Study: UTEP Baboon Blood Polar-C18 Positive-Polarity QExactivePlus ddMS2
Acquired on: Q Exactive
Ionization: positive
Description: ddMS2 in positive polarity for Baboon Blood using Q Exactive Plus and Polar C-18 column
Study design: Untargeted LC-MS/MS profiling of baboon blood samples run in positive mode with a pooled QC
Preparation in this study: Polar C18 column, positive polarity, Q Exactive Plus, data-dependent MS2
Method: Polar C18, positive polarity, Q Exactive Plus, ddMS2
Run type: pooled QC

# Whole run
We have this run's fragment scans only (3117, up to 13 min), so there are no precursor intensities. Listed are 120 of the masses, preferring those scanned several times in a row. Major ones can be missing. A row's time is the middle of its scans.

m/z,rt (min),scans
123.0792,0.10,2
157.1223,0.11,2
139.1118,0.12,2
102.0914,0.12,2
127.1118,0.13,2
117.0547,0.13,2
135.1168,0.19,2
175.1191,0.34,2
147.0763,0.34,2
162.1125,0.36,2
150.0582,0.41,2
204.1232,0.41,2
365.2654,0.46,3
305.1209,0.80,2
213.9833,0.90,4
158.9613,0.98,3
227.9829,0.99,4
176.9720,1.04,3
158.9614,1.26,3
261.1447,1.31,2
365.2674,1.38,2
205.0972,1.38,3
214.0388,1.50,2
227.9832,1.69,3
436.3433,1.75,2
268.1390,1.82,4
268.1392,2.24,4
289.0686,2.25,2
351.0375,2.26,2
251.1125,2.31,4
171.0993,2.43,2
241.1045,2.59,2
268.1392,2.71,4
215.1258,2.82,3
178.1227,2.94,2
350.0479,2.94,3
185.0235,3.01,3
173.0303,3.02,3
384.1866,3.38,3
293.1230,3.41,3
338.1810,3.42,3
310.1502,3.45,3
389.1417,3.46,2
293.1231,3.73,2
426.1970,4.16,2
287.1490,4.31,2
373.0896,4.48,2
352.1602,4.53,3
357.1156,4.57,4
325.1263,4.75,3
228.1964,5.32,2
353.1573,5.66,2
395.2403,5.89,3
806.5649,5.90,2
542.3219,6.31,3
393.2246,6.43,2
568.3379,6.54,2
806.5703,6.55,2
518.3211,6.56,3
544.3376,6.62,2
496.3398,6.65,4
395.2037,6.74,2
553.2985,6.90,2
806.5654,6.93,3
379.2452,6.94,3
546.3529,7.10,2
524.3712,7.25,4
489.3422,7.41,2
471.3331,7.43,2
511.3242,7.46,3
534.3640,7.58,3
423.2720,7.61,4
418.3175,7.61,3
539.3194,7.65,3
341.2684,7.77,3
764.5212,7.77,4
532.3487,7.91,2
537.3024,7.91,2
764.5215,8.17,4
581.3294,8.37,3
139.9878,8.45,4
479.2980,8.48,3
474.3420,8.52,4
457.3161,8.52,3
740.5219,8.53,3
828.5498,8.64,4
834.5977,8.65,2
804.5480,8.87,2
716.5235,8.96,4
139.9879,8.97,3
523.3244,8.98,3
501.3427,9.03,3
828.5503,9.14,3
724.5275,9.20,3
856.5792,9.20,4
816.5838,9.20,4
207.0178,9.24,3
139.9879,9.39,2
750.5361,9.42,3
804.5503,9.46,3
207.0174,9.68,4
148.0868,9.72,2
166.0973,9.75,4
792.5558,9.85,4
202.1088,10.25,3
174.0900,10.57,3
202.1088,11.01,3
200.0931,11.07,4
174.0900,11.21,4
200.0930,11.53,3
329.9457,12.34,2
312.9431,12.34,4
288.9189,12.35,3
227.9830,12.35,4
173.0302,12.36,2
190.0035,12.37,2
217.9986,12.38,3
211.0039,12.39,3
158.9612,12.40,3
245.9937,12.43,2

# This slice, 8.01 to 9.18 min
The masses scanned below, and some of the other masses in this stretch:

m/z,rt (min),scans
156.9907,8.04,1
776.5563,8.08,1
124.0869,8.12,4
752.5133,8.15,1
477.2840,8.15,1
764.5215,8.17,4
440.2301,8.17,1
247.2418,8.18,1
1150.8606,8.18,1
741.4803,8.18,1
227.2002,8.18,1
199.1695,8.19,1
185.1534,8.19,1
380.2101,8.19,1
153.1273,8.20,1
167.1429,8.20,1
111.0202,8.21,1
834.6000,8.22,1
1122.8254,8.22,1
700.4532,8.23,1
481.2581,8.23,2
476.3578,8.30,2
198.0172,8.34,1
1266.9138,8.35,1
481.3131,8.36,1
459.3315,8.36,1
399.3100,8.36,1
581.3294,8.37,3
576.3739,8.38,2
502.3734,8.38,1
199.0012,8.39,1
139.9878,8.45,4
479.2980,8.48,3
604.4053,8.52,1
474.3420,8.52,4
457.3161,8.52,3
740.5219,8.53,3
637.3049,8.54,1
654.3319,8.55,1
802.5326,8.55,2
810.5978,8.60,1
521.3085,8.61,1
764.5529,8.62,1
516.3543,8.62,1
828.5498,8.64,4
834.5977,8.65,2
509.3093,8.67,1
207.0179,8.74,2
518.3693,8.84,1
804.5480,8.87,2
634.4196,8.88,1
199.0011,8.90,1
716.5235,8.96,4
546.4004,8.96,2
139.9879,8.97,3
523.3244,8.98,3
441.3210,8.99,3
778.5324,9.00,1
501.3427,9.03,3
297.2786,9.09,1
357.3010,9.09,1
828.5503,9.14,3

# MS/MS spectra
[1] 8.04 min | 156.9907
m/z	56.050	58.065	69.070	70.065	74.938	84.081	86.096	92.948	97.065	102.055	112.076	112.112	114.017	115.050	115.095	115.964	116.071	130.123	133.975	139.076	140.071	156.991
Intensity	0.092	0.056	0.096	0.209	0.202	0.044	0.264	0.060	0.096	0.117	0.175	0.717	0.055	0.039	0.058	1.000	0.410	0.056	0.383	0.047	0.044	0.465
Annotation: Not annotated.

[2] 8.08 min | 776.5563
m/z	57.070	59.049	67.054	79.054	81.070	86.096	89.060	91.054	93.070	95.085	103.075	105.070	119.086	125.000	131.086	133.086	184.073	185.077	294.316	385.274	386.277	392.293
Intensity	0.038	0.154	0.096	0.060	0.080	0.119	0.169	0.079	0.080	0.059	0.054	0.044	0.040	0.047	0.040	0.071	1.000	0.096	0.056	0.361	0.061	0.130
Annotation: Ion formula probably C45H79NO7P+. (p = 0.85).
Annotated peaks: 59.049: C3H7O+ | 67.054: C5H7+ | 79.054: C6H7+ | 81.070: C6H9+ | 86.096: C5H12N+ | 91.054: C7H7+ | 93.070: C7H9+ | 95.085: C7H11+ | 103.075: C5H11O2+ | 105.070: C8H9+ | 119.086: C9H11+ | 125.000: C2H6O4P+ | 184.073: C5H15NO4P+ | 294.316: C20H40N+ | 385.274: C25H37O3+ | 392.293: C20H43NO4P+

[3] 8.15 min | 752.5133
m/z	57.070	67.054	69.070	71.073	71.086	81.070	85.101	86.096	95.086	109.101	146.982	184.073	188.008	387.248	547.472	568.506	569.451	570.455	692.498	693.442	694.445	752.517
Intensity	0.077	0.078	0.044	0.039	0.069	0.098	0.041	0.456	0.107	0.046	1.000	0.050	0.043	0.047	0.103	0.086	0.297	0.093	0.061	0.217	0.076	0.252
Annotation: Neutral losses: C3H9N to 693.442. Small ions: 95.086 C7H11+, 86.096 C5H12N+, 81.070 C6H9+, 71.086 C5H11+, 67.054 C5H7+, 57.070 C4H9+.

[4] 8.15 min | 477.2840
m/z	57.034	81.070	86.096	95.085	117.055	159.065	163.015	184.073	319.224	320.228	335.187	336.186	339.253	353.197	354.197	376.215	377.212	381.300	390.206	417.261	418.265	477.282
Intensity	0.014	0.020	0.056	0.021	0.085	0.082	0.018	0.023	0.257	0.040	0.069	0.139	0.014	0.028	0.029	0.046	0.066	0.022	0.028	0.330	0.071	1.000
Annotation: Small ions: 117.055 C5H9O3+, 95.085 C7H11+, 86.096 C5H12N+, 81.070 C6H9+.

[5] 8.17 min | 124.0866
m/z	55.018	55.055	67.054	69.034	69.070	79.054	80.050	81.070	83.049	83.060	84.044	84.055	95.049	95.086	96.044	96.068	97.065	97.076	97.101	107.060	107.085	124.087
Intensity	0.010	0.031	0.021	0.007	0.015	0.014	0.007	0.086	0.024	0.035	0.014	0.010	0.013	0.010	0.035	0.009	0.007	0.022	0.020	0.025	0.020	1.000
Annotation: Composition C6H10N3+; not identified further.

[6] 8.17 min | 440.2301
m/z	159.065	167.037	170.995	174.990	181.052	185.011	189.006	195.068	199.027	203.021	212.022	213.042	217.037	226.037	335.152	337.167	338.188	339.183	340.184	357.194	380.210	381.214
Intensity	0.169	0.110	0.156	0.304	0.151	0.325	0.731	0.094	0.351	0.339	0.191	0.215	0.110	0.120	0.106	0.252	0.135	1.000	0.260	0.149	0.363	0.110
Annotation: Neutral losses: C2H4O2 to 380.210.

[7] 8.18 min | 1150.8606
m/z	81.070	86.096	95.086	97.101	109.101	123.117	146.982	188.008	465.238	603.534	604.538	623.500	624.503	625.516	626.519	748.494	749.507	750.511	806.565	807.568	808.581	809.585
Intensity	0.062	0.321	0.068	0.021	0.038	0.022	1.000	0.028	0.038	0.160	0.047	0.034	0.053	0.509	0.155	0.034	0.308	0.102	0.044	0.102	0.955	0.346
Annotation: Small ions: 95.086 C7H11+, 86.096 C5H12N+, 81.070 C6H9+.

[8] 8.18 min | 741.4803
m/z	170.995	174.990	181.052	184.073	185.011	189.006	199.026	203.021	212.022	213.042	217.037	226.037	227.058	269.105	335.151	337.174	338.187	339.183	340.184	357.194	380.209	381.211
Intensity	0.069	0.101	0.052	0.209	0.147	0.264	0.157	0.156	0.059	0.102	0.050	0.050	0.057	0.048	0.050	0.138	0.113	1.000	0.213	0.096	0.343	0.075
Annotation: Ion formula probably C37H71N2NaO9P+. Another ion of the same compound would help confirm this. (p = 0.68).
Annotated peaks: 170.995: C5H4N2O3P+ | 174.990: C4H4N2O4P+

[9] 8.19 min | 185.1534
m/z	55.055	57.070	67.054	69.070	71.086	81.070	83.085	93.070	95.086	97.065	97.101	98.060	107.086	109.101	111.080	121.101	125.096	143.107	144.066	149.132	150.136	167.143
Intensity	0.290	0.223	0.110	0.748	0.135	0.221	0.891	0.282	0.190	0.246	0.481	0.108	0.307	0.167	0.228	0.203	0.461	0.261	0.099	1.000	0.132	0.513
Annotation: Likely delta-Undecalactone, CCCCCCC1CCCC(=O)O1 or a close isomer (C11H20O2, [M+H]+). (p = 0.79).
Annotated peaks: 55.055: C4H7+ (loss of C7H14O2) | 57.070: C4H9+ (loss of C7H12O2) | 67.054: C5H7+ (loss of C6H14O2) | 69.070: C5H9+ (loss of C6H12O2) | 71.086: C5H11+ (loss of C6H10O2) | 81.070: C6H9+ (loss of C5H12O2) | 83.085: C6H11+ (loss of C5H10O2) | 93.070: C7H9+ | 95.086: C7H11+ (loss of C4H10O2) | 97.065: C6H9O+ (loss of C5H12O) | 97.101: C7H13+ (loss of C4H8O2) | 107.086: C8H11+ | 109.101: C8H13+ (loss of C3H8O2) | 111.080: C7H11O+ (loss of C4H10O) | 121.101: C9H13+ | 125.096: C8H13O+ (loss of C3H8O) | 143.107: C8H15O2+ (loss of C3H6) | 149.132: C11H17+ (loss of 2 H2O) | 167.143: C11H19O+ (loss of H2O)
Structure candidates, most likely first: delta-Undecalactone, CCCCCCC1CCCC(=O)O1 as [M+H]+, p=0.28 | 11-hydroxyundecanoic acid, O=C(O)CCCCCCCCCCO as [M+H-H2O]+, p=0.06 | CCCCCCC1(C)CCC(=O)O1 as [M+H]+, p=0.04 | not listed, p=0.62

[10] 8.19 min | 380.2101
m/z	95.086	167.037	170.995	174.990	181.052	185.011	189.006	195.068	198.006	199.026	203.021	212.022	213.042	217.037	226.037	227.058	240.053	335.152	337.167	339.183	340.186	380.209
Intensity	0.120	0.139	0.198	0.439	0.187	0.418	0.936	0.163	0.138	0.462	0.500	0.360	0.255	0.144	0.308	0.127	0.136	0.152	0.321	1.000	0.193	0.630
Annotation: Reads as metal adduct ion. (p = 0.87)

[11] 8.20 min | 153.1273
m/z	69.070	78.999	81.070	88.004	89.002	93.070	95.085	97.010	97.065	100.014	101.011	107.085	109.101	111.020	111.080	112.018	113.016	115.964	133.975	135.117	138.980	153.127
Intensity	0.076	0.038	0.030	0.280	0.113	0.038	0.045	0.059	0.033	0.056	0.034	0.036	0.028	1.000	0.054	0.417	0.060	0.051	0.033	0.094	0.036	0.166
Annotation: C10H17O+; most likely C10H16O as [M+H]+. No structure assigned. Some main peaks are unassigned, so the spectrum may be mixed.

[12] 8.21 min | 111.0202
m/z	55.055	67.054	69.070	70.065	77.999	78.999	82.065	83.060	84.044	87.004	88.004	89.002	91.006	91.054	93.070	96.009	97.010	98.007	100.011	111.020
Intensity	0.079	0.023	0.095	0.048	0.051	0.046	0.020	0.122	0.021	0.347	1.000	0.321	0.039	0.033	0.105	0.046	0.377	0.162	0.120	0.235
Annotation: Unassigned.

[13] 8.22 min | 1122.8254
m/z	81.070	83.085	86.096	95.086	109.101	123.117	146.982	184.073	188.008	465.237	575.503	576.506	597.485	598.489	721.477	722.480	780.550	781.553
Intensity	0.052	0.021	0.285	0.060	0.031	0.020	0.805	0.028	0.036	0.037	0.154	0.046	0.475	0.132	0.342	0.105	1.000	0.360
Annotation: Small ions: 95.086 C7H11+, 86.096 C5H12N+, 81.070 C6H9+.

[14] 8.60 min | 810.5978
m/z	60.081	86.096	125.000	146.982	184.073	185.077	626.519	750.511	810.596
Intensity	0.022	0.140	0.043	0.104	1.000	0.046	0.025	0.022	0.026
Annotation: C46H85NO8P+; most likely C46H84NO8P as [M+H]+. No structure assigned. (p = 0.93). Class: Glycerophospholipids.
Annotated peaks: 86.096: C5H12N+ | 125.000: C2H6O4P+ | 184.073: C5H15NO4P+ | 810.596: C46H85NO8P+ precursor

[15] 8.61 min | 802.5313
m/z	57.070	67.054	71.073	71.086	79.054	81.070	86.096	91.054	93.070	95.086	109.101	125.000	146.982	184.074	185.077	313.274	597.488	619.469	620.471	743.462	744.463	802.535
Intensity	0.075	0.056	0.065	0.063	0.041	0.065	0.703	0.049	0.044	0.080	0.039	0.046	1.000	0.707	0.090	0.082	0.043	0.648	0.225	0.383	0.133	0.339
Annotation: Composition C44H78NNaO8P+; not identified further. (p = 0.97).
Annotated peaks: 57.070: C4H9+ | 67.054: C5H7+ | 71.086: C5H11+ | 79.054: C6H7+ | 81.070: C6H9+ | 86.096: C5H12N+ | 91.054: C7H7+ | 93.070: C7H9+ | 95.086: C7H11+ | 146.982: C2H5NaO4P+ | 313.274: C19H37O3+ | 743.462: C41H69NaO8P+ (loss of C3H9N) | 802.535: C44H78NNaO8P+ precursor

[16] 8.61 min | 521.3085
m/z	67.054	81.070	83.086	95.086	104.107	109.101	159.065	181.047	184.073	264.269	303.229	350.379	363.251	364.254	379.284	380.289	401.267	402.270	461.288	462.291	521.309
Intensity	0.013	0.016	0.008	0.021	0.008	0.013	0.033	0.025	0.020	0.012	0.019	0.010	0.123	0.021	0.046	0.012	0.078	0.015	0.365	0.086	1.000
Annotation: C27H46NaO8+; most likely C27H46O8 as [M+Na]+. No structure assigned. (p = 1.00).
Annotated peaks: 81.070: C6H9+ | 95.086: C7H11+ | 159.065: C7H11O4+ | 181.047: C7H10NaO4+ | 303.229: C18H32NaO2+ | 363.251: C20H36NaO4+ (loss of C7H10O4) | 379.284: C23H39O4+ (loss of C4H7NaO4) | 401.267: C23H38NaO4+ (loss of C4H8O4) | 461.288: C25H42NaO6+ (loss of C2H4O2) | 521.309: C27H46NaO8+ precursor
Structure candidates for C27H46O8 [M+Na]+, most likely first: 2,3-diacetyloxypropyl 12-acetyloxyoctadec-9-enoate, CCCCCCC(CC=CCCCCCCCC(=O)OCC(COC(C)=O)OC(C)=O)OC(C)=O, p=0.27 | 2,3-diacetyloxypropyl (E)-3-acetyloxyoctadec-9-enoate, CCCCCCCCC=CCCCCCC(CC(=O)OCC(COC(C)=O)OC(C)=O)OC(C)=O, p=0.18 | not listed, p=0.55

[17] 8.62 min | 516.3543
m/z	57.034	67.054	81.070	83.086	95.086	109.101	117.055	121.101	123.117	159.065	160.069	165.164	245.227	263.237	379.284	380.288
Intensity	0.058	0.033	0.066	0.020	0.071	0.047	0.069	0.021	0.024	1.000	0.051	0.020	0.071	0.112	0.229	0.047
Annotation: Appears at about the same time as scan 16, and the two masses fit one molecule, C27H46O8, as [M+Na]+ there and [M+NH4]+ here. Tentatively 2,3-diacetyloxypropyl 12-acetyloxyoctadec-9-enoate, CCCCCCC(CC=CCCCCCCCC(=O)OCC(COC(C)=O)OC(C)=O)OC(C)=O or a related isomer (C27H46O8, [M+NH4]+). (p = 0.56).
Annotated peaks: 57.034: C3H5O+ | 81.070: C6H9+ | 95.086: C7H11+ | 109.101: C8H13+ | 117.055: C5H9O3+ | 159.065: C7H11O4+ | 245.227: C18H29+ | 263.237: C18H31O+ | 379.284: C23H39O4+ (loss of C4H11NO4)

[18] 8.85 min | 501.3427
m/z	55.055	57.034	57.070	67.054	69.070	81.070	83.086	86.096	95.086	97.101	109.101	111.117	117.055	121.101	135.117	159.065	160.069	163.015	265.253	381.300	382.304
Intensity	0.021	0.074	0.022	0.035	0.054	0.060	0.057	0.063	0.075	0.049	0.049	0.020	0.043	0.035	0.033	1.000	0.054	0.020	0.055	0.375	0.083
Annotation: C27H49O8+; most likely C27H48O8 as [M+H]+. No structure assigned. (p = 1.00).
Annotated peaks: 57.034: C3H5O+ | 69.070: C5H9+ | 81.070: C6H9+ | 83.086: C6H11+ | 95.086: C7H11+ | 97.101: C7H13+ | 109.101: C8H13+ | 117.055: C5H9O3+ | 159.065: C7H11O4+ | 265.253: C18H33O+ | 381.300: C23H41O4+ (loss of C4H8O4)

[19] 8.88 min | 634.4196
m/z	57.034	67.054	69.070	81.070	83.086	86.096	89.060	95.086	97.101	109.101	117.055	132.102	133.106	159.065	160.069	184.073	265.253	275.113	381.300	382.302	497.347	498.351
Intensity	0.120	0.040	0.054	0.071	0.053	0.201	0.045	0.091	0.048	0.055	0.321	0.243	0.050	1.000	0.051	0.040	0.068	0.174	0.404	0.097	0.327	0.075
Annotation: Small ions: 132.102 C6H14NO2+, 117.055 C5H9O3+, 109.101 C8H13+, 95.086 C7H11+, 86.096 C5H12N+, 83.086 C6H11+, 81.070 C6H9+, 69.070 C5H9+, 57.034 C3H5O+.

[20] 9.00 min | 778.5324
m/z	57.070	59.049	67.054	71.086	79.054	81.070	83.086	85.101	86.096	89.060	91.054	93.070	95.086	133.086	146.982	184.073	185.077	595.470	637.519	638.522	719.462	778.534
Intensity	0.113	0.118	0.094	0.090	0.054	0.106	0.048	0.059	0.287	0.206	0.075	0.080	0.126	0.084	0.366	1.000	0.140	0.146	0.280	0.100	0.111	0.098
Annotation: Ion formula probably C42H78NNaO8P+. This scan alone may not settle the call. (p = 0.82).
Annotated peaks: 57.070: C4H9+ | 59.049: C3H7O+ | 67.054: C5H7+ | 71.086: C5H11+ | 79.054: C6H7+ | 81.070: C6H9+ | 83.086: C6H11+ | 85.101: C6H13+ | 86.096: C5H12N+ | 91.054: C7H7+ | 93.070: C7H9+ | 95.086: C7H11+ | 146.982: C2H5NaO4P+ | 719.462: C39H69NaO8P+ (loss of C3H9N) | 778.534: C42H78NNaO8P+ precursor

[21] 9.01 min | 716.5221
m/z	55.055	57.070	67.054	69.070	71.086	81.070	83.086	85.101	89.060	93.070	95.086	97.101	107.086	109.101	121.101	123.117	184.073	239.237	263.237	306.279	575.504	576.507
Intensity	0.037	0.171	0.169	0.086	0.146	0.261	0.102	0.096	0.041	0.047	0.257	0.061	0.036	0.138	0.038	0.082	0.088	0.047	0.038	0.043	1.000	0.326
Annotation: Composition C39H75NO8P+; not identified further. (p = 1.00).
Annotated peaks: 57.070: C4H9+ | 67.054: C5H7+ | 69.070: C5H9+ | 71.086: C5H11+ | 81.070: C6H9+ | 83.086: C6H11+ | 85.101: C6H13+ | 93.070: C7H9+ | 95.086: C7H11+ | 97.101: C7H13+ | 109.101: C8H13+ | 123.117: C9H15+ | 184.073: C5H15NO4P+ | 239.237: C16H31O+ | 306.279: C20H36NO+ | 575.504: C37H67O4+ (loss of C2H8NO4P)

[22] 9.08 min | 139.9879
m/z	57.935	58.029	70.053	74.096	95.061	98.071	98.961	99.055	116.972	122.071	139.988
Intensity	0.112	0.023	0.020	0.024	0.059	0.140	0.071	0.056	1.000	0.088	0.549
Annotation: Reads as inorganic or metal-containing ion. This scan alone may not settle the call. (p = 0.78)

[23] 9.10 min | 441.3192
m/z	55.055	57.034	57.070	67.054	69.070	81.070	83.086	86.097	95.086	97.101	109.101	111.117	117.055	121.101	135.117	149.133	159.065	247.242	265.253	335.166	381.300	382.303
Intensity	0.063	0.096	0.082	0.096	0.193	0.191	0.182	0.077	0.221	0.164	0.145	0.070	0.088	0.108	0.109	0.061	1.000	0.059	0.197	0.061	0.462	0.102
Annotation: C25H45O6+; most likely C25H44O6 as [M+H]+. No structure assigned. (p = 0.98).
Annotated peaks: 55.055: C4H7+ | 57.034: C3H5O+ | 57.070: C4H9+ | 67.054: C5H7+ | 69.070: C5H9+ | 81.070: C6H9+ | 83.086: C6H11+ | 95.086: C7H11+ | 97.101: C7H13+ | 109.101: C8H13+ | 111.117: C8H15+ | 117.055: C5H9O3+ | 121.101: C9H13+ | 135.117: C10H15+ | 149.133: C11H17+ | 159.065: C7H11O4+ | 247.242: C18H31+ (loss of C7H14O6) | 265.253: C18H33O+ (loss of C7H12O5) | 381.300: C23H41O4+ (loss of C2H4O2)

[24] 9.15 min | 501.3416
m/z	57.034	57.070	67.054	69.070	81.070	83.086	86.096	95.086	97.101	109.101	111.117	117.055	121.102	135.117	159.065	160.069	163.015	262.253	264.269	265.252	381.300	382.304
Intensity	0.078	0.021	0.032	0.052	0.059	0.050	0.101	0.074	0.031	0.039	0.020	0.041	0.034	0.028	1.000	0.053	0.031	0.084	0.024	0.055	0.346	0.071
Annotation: Small ions: 95.086 C7H11+, 86.096 C5H12N+, 81.070 C6H9+, 69.070 C5H9+, 57.034 C3H5O+.

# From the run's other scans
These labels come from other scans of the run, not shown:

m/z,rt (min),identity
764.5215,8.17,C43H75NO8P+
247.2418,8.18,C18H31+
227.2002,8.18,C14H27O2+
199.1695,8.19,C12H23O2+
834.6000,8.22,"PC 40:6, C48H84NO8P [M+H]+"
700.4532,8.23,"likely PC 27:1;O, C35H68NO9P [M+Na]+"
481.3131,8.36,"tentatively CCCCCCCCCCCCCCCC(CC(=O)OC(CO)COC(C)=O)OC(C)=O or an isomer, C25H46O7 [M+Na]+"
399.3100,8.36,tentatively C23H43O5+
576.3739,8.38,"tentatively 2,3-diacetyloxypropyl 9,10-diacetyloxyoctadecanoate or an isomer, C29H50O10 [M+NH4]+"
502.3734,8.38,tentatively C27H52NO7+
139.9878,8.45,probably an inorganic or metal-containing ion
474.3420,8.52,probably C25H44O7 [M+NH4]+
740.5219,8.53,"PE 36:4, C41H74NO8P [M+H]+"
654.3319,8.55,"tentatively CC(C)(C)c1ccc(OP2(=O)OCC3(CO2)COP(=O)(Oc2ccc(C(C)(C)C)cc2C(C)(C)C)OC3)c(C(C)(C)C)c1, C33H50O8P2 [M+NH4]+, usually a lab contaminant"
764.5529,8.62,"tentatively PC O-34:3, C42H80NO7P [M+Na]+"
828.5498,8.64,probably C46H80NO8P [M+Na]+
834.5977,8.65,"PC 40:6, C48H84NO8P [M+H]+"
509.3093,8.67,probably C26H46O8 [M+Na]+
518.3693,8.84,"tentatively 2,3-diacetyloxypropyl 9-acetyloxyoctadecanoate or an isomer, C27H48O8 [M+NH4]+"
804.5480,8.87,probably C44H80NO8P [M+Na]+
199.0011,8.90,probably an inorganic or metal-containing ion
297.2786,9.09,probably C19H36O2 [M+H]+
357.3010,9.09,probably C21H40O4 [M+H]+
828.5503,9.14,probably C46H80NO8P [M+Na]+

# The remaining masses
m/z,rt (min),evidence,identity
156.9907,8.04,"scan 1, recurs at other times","no label (perhaps background, or a peak's tail)"
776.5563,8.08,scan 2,tentatively C45H79NO7P+
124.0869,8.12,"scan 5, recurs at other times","probably C6H10N3+ (perhaps background, or a peak's tail)"
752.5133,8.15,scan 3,no label
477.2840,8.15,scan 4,no label
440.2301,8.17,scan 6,no label
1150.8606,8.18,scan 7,no label
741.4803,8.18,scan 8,tentatively C37H71N2NaO9P+
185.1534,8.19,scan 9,"likely delta-Undecalactone or an isomer, C11H20O2 [M+H]+"
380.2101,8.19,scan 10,probably a metal adduct ion
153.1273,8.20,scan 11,probably C10H16O [M+H]+ (the spectrum may be mixed)
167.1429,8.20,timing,probably [M+H-H2O]+ of the molecule that gives 185.1534 (likely delta-Undecalactone or an isomer)
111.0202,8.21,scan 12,no label
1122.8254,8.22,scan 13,no label
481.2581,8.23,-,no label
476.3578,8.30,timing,probably [M+NH4]+ of the molecule that gives 481.3131 (C25H46O7)
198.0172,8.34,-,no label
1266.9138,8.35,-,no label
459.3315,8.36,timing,probably [M+H]+ of the molecule that gives 481.3131 (C25H46O7)
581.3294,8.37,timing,probably [M+Na]+ of the molecule that gives 576.3739 (C29H50O10)
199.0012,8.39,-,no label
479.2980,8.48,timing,probably [M+Na]+ of the molecule that gives 474.3420 (C25H44O7)
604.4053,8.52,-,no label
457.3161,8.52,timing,probably [M+H]+ of the molecule that gives 474.3420 (C25H44O7)
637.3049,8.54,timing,"probably [M+H]+ of the molecule that gives 654.3319 (C33H50O8P2), usually a lab contaminant"
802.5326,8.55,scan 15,C44H78NNaO8P+
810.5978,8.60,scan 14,probably C46H84NO8P [M+H]+
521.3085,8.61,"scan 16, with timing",probably [M+Na]+ of the molecule that gives 516.3543 (C27H46O8)
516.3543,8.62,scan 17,"tentatively 2,3-diacetyloxypropyl 12-acetyloxyoctadec-9-enoate or an isomer, C27H46O8 [M+NH4]+"
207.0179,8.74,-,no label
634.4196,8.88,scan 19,no label
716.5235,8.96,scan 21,C39H75NO8P+
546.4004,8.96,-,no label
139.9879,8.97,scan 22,probably an inorganic or metal-containing ion
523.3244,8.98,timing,probably [M+Na]+ of the molecule that gives 501.3427 (C27H48O8)
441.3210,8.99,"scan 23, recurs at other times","probably C25H44O6 [M+H]+ (perhaps background, or a peak's tail)"
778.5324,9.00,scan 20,tentatively C42H78NNaO8P+
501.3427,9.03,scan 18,probably C27H48O8 [M+H]+

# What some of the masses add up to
- At 8.19 min, 2 masses probably come from one molecule, likely delta-Undecalactone or an isomer (C11H20O2): 185.1534 [M+H]+ and 167.1429 [M+H-H2O]+.
- At 8.36 min, 3 masses probably come from one molecule, tentatively CCCCCCCCCCCCCCCC(CC(=O)OC(CO)COC(C)=O)OC(C)=O or an isomer (C25H46O7): 481.3131 [M+Na]+, 459.3315 [M+H]+ and 476.3578 [M+NH4]+.
- At 8.38 min, 2 masses probably come from one molecule, tentatively 2,3-diacetyloxypropyl 9,10-diacetyloxyoctadecanoate or an isomer (C29H50O10): 576.3739 [M+NH4]+ and 581.3294 [M+Na]+.
- At 8.52 min, 3 masses probably come from one molecule, C25H44O7: 474.3420 [M+NH4]+, 457.3161 [M+H]+ and 479.2980 [M+Na]+.
- At 8.55 min, 2 masses probably come from one molecule, tentatively CC(C)(C)c1ccc(OP2(=O)OCC3(CO2)COP(=O)(Oc2ccc(C(C)(C)C)cc2C(C)(C)C)OC3)c(C(C)(C)C)c1 (C33H50O8P2), usually a lab contaminant: 654.3319 [M+NH4]+ and 637.3049 [M+H]+.
- At 8.62 min, 2 masses probably come from one molecule, tentatively 2,3-diacetyloxypropyl 12-acetyloxyoctadec-9-enoate or an isomer (C27H46O8): 516.3543 [M+NH4]+ and 521.3085 [M+Na]+.
- At 9.03 min, 2 masses probably come from one molecule, C27H48O8: 501.3427 [M+H]+ and 523.3244 [M+Na]+.